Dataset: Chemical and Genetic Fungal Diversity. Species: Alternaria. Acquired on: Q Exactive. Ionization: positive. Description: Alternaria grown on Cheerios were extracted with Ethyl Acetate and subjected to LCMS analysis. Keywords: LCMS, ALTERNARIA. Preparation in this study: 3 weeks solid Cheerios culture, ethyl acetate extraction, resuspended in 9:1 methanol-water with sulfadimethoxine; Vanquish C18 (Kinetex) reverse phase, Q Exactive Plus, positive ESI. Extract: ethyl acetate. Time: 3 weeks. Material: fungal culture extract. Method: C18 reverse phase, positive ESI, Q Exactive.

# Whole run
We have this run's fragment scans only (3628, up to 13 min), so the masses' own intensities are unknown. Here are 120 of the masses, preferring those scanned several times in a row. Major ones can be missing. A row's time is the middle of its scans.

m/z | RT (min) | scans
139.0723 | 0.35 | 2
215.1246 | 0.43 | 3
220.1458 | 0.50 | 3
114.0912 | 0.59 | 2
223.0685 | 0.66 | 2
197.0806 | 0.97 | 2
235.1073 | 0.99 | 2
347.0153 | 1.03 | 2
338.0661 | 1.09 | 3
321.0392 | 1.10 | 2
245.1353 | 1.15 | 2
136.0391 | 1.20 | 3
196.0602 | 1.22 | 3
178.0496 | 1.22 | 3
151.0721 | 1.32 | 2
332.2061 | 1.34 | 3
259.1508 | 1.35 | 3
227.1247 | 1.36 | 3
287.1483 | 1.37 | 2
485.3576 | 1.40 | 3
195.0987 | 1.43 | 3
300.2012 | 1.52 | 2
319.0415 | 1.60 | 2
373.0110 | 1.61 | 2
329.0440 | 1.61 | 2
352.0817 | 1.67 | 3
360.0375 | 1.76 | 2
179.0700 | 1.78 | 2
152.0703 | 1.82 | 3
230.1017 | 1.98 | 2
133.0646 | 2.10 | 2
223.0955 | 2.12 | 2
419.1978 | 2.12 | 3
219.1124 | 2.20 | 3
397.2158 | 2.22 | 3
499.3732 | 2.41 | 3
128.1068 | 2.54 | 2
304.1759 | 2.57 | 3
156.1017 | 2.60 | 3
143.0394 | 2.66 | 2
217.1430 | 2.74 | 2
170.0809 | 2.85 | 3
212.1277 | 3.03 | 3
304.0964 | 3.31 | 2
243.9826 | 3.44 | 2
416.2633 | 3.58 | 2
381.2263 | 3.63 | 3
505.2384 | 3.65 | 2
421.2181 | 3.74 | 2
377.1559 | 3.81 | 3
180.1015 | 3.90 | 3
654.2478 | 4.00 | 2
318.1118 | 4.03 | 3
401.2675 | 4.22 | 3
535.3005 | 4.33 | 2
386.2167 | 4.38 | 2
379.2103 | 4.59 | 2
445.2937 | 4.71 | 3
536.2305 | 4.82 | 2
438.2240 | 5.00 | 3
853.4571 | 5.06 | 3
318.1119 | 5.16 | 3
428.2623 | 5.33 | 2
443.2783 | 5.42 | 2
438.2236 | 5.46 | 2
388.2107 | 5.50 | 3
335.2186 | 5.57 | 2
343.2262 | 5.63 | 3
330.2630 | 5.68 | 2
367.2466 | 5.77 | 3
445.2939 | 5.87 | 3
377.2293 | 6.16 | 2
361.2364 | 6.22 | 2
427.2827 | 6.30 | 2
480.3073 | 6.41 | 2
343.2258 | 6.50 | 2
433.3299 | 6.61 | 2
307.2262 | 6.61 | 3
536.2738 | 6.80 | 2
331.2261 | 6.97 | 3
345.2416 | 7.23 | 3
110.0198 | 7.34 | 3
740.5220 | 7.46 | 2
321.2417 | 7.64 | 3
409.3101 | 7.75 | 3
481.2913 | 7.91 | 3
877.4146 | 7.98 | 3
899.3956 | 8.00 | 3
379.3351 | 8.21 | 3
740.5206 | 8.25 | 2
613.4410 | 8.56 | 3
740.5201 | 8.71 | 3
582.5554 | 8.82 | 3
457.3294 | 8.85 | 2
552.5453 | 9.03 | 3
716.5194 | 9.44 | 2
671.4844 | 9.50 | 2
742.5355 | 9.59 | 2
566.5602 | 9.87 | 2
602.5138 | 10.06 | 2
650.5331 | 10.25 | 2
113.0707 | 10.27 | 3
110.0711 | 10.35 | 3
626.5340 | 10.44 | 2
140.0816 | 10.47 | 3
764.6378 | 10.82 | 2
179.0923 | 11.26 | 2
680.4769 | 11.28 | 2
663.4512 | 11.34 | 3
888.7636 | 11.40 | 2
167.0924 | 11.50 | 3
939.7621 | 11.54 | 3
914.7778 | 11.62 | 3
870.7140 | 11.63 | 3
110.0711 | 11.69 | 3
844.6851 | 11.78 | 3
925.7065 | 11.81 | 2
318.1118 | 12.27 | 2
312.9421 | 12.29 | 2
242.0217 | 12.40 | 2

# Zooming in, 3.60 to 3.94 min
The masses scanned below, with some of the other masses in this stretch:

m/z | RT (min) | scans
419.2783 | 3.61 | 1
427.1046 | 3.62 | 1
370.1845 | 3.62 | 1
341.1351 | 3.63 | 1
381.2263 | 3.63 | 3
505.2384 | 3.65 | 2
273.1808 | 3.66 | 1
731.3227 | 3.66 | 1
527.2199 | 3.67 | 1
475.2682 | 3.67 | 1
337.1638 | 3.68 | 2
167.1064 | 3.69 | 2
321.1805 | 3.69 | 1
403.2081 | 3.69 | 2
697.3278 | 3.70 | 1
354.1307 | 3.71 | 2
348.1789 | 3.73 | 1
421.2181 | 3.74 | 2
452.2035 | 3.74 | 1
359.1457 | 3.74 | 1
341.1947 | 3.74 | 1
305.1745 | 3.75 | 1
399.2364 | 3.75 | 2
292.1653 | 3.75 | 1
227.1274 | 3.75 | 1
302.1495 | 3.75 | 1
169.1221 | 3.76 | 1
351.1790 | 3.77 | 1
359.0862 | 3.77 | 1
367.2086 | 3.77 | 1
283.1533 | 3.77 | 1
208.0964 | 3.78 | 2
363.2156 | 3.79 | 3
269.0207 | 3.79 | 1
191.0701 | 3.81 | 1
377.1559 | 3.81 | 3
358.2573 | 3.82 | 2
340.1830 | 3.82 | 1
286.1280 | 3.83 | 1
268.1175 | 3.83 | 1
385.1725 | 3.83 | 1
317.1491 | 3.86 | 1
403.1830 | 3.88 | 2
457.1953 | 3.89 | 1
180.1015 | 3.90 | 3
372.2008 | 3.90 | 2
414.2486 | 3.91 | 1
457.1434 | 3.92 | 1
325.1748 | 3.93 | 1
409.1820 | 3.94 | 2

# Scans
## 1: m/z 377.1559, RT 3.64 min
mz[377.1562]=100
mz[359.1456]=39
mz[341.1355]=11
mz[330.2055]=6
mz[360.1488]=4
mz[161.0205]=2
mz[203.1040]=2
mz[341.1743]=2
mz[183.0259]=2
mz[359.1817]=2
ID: C18H26NaO7+; most likely C18H26O7 as [M+Na]+. No structure assigned. (p = 0.96).
Fragment ions:
  161.0205: C7H6NaO3+
  183.0259: C6H8NaO5+
  203.1040: C11H16NaO2+
  359.1456: C18H24NaO6+ loss of H2O
  377.1562: precursor

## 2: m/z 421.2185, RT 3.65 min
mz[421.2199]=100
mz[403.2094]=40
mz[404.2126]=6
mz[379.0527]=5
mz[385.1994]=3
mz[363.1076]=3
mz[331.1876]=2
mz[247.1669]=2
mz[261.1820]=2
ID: C21H34NaO7+; most likely C21H34O7 as [M+Na]+. No structure assigned. (p = 0.96).
Fragment ions:
  247.1669: C14H24NaO2+
  261.1820: C15H26NaO2+
  331.1876: C18H28NaO4+ loss of C3H6O3
  403.2094: C21H32NaO6+ loss of H2O
  421.2199: precursor

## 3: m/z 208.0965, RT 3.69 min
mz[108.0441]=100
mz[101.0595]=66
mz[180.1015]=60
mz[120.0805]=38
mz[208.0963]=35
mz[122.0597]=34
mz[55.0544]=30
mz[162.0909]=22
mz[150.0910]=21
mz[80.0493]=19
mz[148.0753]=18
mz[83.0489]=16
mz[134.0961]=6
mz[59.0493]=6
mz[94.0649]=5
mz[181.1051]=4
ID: Composition C11H14NO3+; not identified further. (p = 0.99).
Fragment ions:
  55.0544: C4H7+
  59.0493: C3H7O+
  80.0493: C5H6N+
  83.0489: C5H7O+
  94.0649: C6H8N+
  101.0595: C5H9O2+
  108.0441: C6H6NO+
  120.0805: C8H10N+ loss of C3H4O3
  122.0597: C7H8NO+ loss of C4H6O2
  134.0961: C9H12N+ loss of C2H2O3
  148.0753: C9H10NO+ loss of C2H4O2
  150.0910: C9H12NO+ loss of C2H2O2
  162.0909: C10H12NO+ loss of CH2O2
  180.1015: C10H14NO2+ loss of CO
  208.0963: precursor

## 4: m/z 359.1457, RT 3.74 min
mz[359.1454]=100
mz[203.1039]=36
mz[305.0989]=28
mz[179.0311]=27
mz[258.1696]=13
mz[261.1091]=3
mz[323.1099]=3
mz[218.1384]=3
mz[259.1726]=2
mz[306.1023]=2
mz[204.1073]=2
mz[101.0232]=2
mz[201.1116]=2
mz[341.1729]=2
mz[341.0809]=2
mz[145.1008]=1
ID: C18H24NaO6+; most likely C18H24O6 as [M+Na]+. No structure assigned. (p = 0.85).
Fragment ions:
  101.0232: C4H5O3+
  145.1008: C11H13+
  179.0311: C7H8NaO4+
  201.1116: C10H17O4+
  203.1039: C11H16NaO2+
  261.1091: C13H18NaO4+ loss of C5H6O2
  305.0989: C14H18NaO6+ loss of C4H6
  359.1454: precursor

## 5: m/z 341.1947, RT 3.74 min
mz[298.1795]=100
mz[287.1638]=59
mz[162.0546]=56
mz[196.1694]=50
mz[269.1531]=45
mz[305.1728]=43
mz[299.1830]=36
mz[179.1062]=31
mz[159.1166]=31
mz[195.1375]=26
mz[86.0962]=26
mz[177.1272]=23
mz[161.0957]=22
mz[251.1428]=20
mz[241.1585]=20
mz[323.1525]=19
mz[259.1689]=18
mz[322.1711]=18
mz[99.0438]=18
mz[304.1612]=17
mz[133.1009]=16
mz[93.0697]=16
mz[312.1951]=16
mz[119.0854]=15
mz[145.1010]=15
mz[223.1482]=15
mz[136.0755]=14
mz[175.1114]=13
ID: Mass differences fit 2 H2O to 305.1728, 3 H2O to 287.1638, C6H10O4 to 195.1375. Small ions: 159.1166 C12H15+, 145.1010 C11H13+, 136.0755 C8H10NO+, 133.1009 C10H13+, 119.0854 C9H11+, 99.0438 C5H7O2+, 93.0697 C7H9+, 86.0962 C5H12N+.

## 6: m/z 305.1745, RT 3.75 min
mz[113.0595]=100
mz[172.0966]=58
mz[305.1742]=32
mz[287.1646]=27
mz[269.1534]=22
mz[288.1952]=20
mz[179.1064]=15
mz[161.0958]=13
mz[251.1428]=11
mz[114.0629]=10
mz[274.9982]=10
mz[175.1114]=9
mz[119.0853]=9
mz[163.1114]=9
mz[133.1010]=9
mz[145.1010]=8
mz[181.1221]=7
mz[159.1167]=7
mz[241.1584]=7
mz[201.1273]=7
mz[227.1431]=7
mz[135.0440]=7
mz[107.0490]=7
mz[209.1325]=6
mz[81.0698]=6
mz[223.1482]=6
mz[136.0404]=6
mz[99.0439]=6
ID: C18H25O4+; most likely C18H24O4 as [M+H]+. No structure assigned. (p = 0.82).
Fragment ions:
  81.0698: C6H9+
  99.0439: C5H7O2+
  107.0490: C7H7O+
  113.0595: C6H9O2+
  119.0853: C9H11+
  133.1010: C10H13+
  135.0440: C8H7O2+
  145.1010: C11H13+
  159.1167: C12H15+
  161.0958: C11H13O+
  163.1114: C11H15O+
  175.1114: C12H15O+
  179.1064: C11H15O2+
  181.1221: C11H17O2+
  201.1273: C14H17O+
  209.1325: C16H17+
  223.1482: C17H19+
  227.1431: C16H19O+ loss of C2H6O3
  241.1584: C17H21O+ loss of CH2O2 + H2O
  251.1428: C18H19O+ loss of 3 H2O
  269.1534: C18H21O2+ loss of 2 H2O
  287.1646: C18H23O3+ loss of H2O
  305.1742: precursor

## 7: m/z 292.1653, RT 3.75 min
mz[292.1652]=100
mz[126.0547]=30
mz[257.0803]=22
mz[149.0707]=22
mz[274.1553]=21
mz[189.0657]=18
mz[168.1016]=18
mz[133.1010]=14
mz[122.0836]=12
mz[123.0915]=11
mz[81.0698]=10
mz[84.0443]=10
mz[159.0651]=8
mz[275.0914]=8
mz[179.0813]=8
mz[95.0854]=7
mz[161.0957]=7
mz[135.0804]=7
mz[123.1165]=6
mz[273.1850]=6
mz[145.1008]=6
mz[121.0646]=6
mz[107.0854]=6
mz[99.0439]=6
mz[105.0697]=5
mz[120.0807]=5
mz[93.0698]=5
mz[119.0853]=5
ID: Mass differences fit H2O to 274.1553. Small ions: 168.1016 C9H14NO2+, 145.1008 C11H13+, 135.0804 C9H11O+, 133.1010 C10H13+, 126.0547 C6H8NO2+, 123.1165 C9H15+, 123.0915 C7H11N2+, 121.0646 C8H9O+, 120.0807 C8H10N+, 119.0853 C9H11+, 107.0854 C8H11+, 105.0697 C8H9+, 99.0439 C5H7O2+, 95.0854 C7H11+, 93.0698 C7H9+, 84.0443 C4H6NO+, 81.0698 C6H9+.

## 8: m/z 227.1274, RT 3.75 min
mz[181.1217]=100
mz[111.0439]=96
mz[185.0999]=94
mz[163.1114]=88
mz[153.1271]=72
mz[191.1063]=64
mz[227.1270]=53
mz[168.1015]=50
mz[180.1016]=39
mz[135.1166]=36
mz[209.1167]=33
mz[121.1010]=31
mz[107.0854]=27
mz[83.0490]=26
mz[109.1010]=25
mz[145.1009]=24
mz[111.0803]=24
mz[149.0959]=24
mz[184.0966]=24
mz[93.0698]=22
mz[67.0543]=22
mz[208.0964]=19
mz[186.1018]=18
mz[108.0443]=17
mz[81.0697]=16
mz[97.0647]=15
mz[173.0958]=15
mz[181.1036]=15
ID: C12H19O4+; most likely C12H18O4 as [M+H]+. No structure assigned. (p = 0.81).
Fragment ions:
  67.0543: C5H7+
  81.0697: C6H9+
  83.0490: C5H7O+
  93.0698: C7H9+
  97.0647: C6H9O+
  107.0854: C8H11+
  109.1010: C8H13+
  111.0439: C6H7O2+
  111.0803: C7H11O+
  135.1166: C10H15+ loss of C2H4O4
  145.1009: C11H13+
  149.0959: C10H13O+ loss of C2H6O3
  153.1271: C10H17O+ loss of C2H2O3
  163.1114: C11H15O+ loss of CH2O2 + H2O
  173.0958: C12H13O+ loss of 3 H2O
  181.1217: C11H17O2+ loss of CH2O2
  191.1063: C12H15O2+ loss of 2 H2O
  209.1167: C12H17O3+ loss of H2O
  227.1270: precursor

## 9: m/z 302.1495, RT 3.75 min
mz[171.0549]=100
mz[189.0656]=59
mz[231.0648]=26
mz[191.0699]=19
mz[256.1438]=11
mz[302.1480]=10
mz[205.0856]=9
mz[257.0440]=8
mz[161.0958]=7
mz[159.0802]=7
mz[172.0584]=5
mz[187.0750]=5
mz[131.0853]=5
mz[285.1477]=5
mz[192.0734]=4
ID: C16H20N3O3+; most likely C16H19N3O3 as [M+H]+. No structure assigned. (p = 0.99). Class: Carboxylic acids and derivatives.
Fragment ions:
  131.0853: C10H11+
  159.0802: C11H11O+
  161.0958: C11H13O+
  171.0549: C10H7N2O+
  187.0750: C12H11O2+
  189.0656: C10H9N2O2+
  205.0856: C12H13O3+ loss of C4H7N3
  256.1438: C15H18N3O+ loss of CH2O2
  302.1480: precursor

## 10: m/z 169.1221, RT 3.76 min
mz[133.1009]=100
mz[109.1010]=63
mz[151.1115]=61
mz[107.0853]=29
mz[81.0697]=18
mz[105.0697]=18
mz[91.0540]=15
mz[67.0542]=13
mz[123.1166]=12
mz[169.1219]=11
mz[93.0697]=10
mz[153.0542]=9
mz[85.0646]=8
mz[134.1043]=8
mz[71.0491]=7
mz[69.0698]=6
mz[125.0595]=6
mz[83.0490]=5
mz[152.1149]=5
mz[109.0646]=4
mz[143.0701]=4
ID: C10H17O2+; most likely C10H16O2 as [M+H]+. No structure assigned. (p = 0.93). Class: Lactones.
Fragment ions:
  67.0542: C5H7+
  69.0698: C5H9+
  71.0491: C4H7O+ loss of C6H10O
  81.0697: C6H9+ loss of C4H8O2
  83.0490: C5H7O+ loss of C5H10O
  85.0646: C5H9O+ loss of C5H8O
  91.0540: C7H7+
  93.0697: C7H9+ loss of C3H8O2
  105.0697: C8H9+
  107.0853: C8H11+ loss of C2H6O2
  109.0646: C7H9O+ loss of C3H8O
  109.1010: C8H13+ loss of C2H4O2
  123.1166: C9H15+ loss of CH2O2
  125.0595: C7H9O2+ loss of C3H8
  133.1009: C10H13+ loss of 2 H2O
  151.1115: C10H15O+ loss of H2O
  169.1219: precursor

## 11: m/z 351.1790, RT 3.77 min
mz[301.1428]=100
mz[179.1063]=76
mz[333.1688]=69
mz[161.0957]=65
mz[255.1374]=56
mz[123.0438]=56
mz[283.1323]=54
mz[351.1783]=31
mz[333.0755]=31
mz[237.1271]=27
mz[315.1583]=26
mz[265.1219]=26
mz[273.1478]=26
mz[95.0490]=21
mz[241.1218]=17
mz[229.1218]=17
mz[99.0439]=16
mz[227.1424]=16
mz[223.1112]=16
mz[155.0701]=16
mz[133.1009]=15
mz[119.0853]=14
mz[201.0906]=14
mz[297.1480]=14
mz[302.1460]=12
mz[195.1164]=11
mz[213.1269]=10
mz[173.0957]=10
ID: C19H27O6+; most likely C19H26O6 as [M+H]+. No structure assigned. (p = 0.82).
Ranked candidates for C19H26O6 [M+H]+:
  COC(=O)C(C)=CCCC(C)=CCC1(CC(=O)O)CC(=O)CCC1=O 7%
  C=C(CCC(=O)O)C1CCC2(C)OC3=C(CC12)C(=O)C(OC)CC3O (in silico) 3%
  none of these 90%
Fragment ions:
  95.0490: C6H7O+
  99.0439: C5H7O2+
  119.0853: C9H11+
  123.0438: C7H7O2+
  133.1009: C10H13+
  155.0701: C8H11O3+
  161.0957: C11H13O+
  173.0957: C12H13O+
  179.1063: C11H15O2+
  201.0906: C13H13O2+
  213.1269: C15H17O+
  223.1112: C16H15O+
  227.1424: C16H19O+
  229.1218: C15H17O2+
  237.1271: C17H17O+
  241.1218: C16H17O2+
  255.1374: C17H19O2+
  265.1219: C18H17O2+
  273.1478: C17H21O3+ loss of C2H6O3
  283.1323: C18H19O3+
  297.1480: C19H21O3+ loss of 3 H2O
  301.1428: C18H21O4+
  315.1583: C19H23O4+ loss of 2 H2O
  333.1688: C19H25O5+ loss of H2O
  351.1783: precursor

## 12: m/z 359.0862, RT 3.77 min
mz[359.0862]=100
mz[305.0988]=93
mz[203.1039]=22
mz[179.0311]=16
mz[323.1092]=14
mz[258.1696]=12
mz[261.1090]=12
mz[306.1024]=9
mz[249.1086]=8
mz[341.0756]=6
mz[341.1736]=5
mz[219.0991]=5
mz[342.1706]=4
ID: Mass differences fit HCl to 323.1092, H3PO4 to 261.1090.

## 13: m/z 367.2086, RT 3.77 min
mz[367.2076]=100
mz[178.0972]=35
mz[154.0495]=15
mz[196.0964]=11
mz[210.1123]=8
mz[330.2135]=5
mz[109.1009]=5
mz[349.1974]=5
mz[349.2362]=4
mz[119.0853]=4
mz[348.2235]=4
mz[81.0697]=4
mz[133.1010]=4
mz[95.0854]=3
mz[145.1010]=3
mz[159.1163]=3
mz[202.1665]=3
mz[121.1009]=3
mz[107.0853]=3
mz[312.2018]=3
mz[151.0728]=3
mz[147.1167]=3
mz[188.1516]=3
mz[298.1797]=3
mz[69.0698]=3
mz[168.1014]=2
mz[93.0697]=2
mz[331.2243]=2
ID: Ion formula probably C18H32NaO6+. This scan alone may not settle the call.

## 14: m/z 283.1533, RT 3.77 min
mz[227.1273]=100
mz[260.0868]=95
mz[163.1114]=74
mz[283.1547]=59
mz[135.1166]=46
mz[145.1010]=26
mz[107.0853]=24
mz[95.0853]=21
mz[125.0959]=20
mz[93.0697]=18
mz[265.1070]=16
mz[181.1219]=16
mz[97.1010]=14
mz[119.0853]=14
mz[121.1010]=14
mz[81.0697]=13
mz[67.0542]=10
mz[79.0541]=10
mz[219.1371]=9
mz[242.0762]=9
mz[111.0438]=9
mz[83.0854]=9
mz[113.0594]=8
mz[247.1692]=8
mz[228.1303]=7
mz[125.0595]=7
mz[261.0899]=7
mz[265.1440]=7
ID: C15H23O5+; most likely C15H22O5 as [M+H]+. No structure assigned. (p = 0.76).
Fragment ions:
  67.0542: C5H7+
  79.0541: C6H7+
  81.0697: C6H9+
  83.0854: C6H11+
  93.0697: C7H9+
  95.0853: C7H11+
  97.1010: C7H13+
  107.0853: C8H11+
  111.0438: C6H7O2+
  113.0594: C6H9O2+
  119.0853: C9H11+
  125.0595: C7H9O2+
  125.0959: C8H13O+
  135.1166: C10H15+
  145.1010: C11H13+
  163.1114: C11H15O+
  181.1219: C11H17O2+
  219.1371: C14H19O2+ loss of CH2O2 + H2O
  227.1273: C12H19O4+ loss of C3H4O
  283.1547: precursor

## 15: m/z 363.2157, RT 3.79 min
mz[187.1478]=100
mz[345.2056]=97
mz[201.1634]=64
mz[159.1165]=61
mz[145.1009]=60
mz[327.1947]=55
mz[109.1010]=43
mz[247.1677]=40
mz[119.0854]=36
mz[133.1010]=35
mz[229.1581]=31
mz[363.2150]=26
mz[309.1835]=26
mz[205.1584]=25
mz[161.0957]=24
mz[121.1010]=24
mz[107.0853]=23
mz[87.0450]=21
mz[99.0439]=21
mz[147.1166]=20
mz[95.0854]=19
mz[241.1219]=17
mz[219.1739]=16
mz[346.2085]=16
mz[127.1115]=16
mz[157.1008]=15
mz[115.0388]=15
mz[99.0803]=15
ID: Composition C21H31O5+; not identified further. (p = 1.00).
Fragment ions:
  95.0854: C7H11+
  99.0439: C5H7O2+
  99.0803: C6H11O+
  107.0853: C8H11+
  109.1010: C8H13+
  115.0388: C5H7O3+
  119.0854: C9H11+
  127.1115: C8H15O+
  133.1010: C10H13+
  145.1009: C11H13+
  147.1166: C11H15+
  157.1008: C12H13+
  159.1165: C12H15+
  161.0957: C11H13O+
  187.1478: C14H19+
  201.1634: C15H21+
  205.1584: C14H21O+
  219.1739: C15H23O+
  229.1581: C16H21O+
  309.1835: C21H25O2+ loss of 3 H2O
  327.1947: C21H27O3+ loss of 2 H2O
  345.2056: C21H29O4+ loss of H2O
  363.2150: precursor

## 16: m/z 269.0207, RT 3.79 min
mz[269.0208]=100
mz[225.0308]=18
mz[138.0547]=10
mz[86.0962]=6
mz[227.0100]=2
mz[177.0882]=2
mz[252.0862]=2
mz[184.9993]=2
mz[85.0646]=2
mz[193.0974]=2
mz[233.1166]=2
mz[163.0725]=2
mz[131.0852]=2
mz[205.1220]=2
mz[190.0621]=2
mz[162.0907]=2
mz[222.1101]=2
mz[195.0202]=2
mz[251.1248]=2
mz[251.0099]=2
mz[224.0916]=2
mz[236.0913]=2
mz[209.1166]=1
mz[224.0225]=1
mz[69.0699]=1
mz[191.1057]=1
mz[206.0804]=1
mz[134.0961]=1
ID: Mass differences fit C2H2O to 227.0100, CO2 to 225.0308. Small ions: 138.0547 C7H8NO2+.

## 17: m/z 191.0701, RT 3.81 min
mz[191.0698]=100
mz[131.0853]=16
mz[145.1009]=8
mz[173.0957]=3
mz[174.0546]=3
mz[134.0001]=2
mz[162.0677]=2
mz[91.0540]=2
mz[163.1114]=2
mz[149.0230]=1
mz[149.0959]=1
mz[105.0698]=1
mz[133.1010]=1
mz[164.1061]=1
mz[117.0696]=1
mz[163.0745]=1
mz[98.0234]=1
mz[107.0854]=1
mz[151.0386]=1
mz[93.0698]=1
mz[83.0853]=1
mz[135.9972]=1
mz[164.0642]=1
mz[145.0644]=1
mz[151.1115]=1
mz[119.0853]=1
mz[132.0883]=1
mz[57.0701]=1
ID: C11H11O3+; most likely C11H10O3 as [M+H]+. No structure assigned. This scan alone may not settle the call. (p = 0.73).
Fragment ions:
  91.0540: C7H7+
  93.0698: C7H9+ loss of C4H2O3
  105.0698: C8H9+ loss of C3H2O3
  107.0854: C8H11+ loss of C3O3
  117.0696: C9H9+ loss of C2H2O3
  119.0853: C9H11+ loss of C2O3
  145.0644: C10H9O+ loss of CH2O2
  149.0230: C8H5O3+ loss of C3H6
  151.0386: C8H7O3+ loss of C3H4
  162.0677: C10H10O2+•
  163.0745: C10H11O2+ loss of CO
  191.0698: precursor

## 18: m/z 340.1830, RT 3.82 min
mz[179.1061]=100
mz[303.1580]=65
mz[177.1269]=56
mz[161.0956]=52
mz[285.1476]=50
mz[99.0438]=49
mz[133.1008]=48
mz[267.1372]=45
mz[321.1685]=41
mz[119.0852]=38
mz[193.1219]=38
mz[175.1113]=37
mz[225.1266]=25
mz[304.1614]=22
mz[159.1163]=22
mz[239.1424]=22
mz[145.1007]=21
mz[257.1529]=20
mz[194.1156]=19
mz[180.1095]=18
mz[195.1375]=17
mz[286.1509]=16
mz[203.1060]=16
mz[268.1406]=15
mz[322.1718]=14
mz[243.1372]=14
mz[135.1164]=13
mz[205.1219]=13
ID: Small ions: 159.1163 C12H15+, 145.1007 C11H13+, 135.1164 C10H15+, 133.1008 C10H13+, 119.0852 C9H11+, 99.0438 C5H7O2+.

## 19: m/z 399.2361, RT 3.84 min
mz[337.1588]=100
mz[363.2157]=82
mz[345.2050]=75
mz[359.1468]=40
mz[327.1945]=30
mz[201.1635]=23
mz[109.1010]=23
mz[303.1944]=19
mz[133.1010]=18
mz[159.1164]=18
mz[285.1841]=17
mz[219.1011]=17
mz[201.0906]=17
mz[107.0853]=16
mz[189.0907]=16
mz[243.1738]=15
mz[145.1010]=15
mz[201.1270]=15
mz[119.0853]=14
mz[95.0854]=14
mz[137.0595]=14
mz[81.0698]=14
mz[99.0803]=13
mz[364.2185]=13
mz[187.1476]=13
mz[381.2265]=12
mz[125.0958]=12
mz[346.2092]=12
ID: Appears at about the same time as scan 2, and the two masses fit one molecule, C21H34O7, as [M+Na]+ there and [M+H]+ here. So this ion is probably C21H35O7+.
Fragment ions:
  81.0698: C6H9+
  95.0854: C7H11+
  99.0803: C6H11O+
  107.0853: C8H11+
  109.1010: C8H13+
  119.0853: C9H11+
  125.0958: C8H13O+
  133.1010: C10H13+
  137.0595: C8H9O2+
  145.1010: C11H13+
  159.1164: C12H15+
  187.1476: C14H19+
  189.0907: C12H13O2+
  201.0906: C13H13O2+
  201.1270: C14H17O+
  201.1635: C15H21+
  219.1011: C13H15O3+
  285.1841: C19H25O2+
  303.1944: C19H27O3+
  327.1945: C21H27O3+
  345.2050: C21H29O4+ loss of 3 H2O
  363.2157: C21H31O5+ loss of 2 H2O
  381.2265: C21H33O6+ loss of H2O

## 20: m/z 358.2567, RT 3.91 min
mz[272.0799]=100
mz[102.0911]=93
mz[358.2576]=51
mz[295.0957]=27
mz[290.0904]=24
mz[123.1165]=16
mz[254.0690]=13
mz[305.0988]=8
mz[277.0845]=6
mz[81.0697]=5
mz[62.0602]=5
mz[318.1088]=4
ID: Ion formula probably C19H36NO5+. This scan alone may not settle the call. Much of the strong signal is not assigned to this ion.

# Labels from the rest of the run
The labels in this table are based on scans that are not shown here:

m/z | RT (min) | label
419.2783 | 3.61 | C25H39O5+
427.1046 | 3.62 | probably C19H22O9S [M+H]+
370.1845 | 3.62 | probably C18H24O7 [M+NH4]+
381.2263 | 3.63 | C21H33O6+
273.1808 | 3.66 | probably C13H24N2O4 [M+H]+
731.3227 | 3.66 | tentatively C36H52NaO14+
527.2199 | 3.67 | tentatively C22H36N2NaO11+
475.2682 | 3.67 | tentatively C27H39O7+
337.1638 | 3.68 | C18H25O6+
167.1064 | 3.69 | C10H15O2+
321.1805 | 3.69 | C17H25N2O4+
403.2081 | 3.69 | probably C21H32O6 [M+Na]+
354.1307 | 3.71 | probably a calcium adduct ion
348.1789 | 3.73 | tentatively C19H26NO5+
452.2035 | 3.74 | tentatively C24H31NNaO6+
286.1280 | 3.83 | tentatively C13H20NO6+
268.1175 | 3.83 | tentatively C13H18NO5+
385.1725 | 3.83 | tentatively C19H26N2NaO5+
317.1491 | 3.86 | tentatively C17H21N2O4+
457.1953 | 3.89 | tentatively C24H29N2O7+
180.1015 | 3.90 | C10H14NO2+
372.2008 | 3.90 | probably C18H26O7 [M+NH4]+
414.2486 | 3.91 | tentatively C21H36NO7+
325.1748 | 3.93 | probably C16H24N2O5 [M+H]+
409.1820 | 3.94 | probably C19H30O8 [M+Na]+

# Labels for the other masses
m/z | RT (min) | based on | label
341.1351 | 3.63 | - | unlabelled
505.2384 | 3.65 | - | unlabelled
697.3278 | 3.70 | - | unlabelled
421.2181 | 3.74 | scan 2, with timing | probably [M+Na]+ of the molecule that gives 399.2364 (C21H34O7)
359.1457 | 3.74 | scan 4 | probably C18H24O6 [M+Na]+
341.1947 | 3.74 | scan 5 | unlabelled
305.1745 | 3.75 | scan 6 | probably C18H24O4 [M+H]+
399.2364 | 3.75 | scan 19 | probably C21H34O7 [M+H]+
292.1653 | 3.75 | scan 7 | unlabelled
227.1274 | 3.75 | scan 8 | probably C12H18O4 [M+H]+
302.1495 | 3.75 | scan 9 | probably C16H19N3O3 [M+H]+
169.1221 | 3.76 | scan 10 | probably C10H16O2 [M+H]+
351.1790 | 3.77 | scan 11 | probably C19H26O6 [M+H]+
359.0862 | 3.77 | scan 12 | unlabelled
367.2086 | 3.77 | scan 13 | tentatively C18H32NaO6+
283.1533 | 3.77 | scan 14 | probably C15H22O5 [M+H]+
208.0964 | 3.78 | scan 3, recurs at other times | C11H14NO3+ (perhaps background, or a peak's tail)
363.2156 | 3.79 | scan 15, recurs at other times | C21H31O5+ (perhaps background, or a peak's tail)
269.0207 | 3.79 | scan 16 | unlabelled
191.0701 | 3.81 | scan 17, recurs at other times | probably C11H10O3 [M+H]+ (perhaps background, or a peak's tail)
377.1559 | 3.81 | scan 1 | probably C18H26O7 [M+Na]+
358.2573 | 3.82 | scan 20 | tentatively C19H36NO5+ (the spectrum may be mixed)
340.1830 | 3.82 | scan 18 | unlabelled
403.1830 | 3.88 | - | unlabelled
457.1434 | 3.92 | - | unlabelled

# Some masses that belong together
- At 3.75 min, 2 masses probably come from one molecule, C21H34O7: 399.2364 [M+H]+ and 421.2181 [M+Na]+.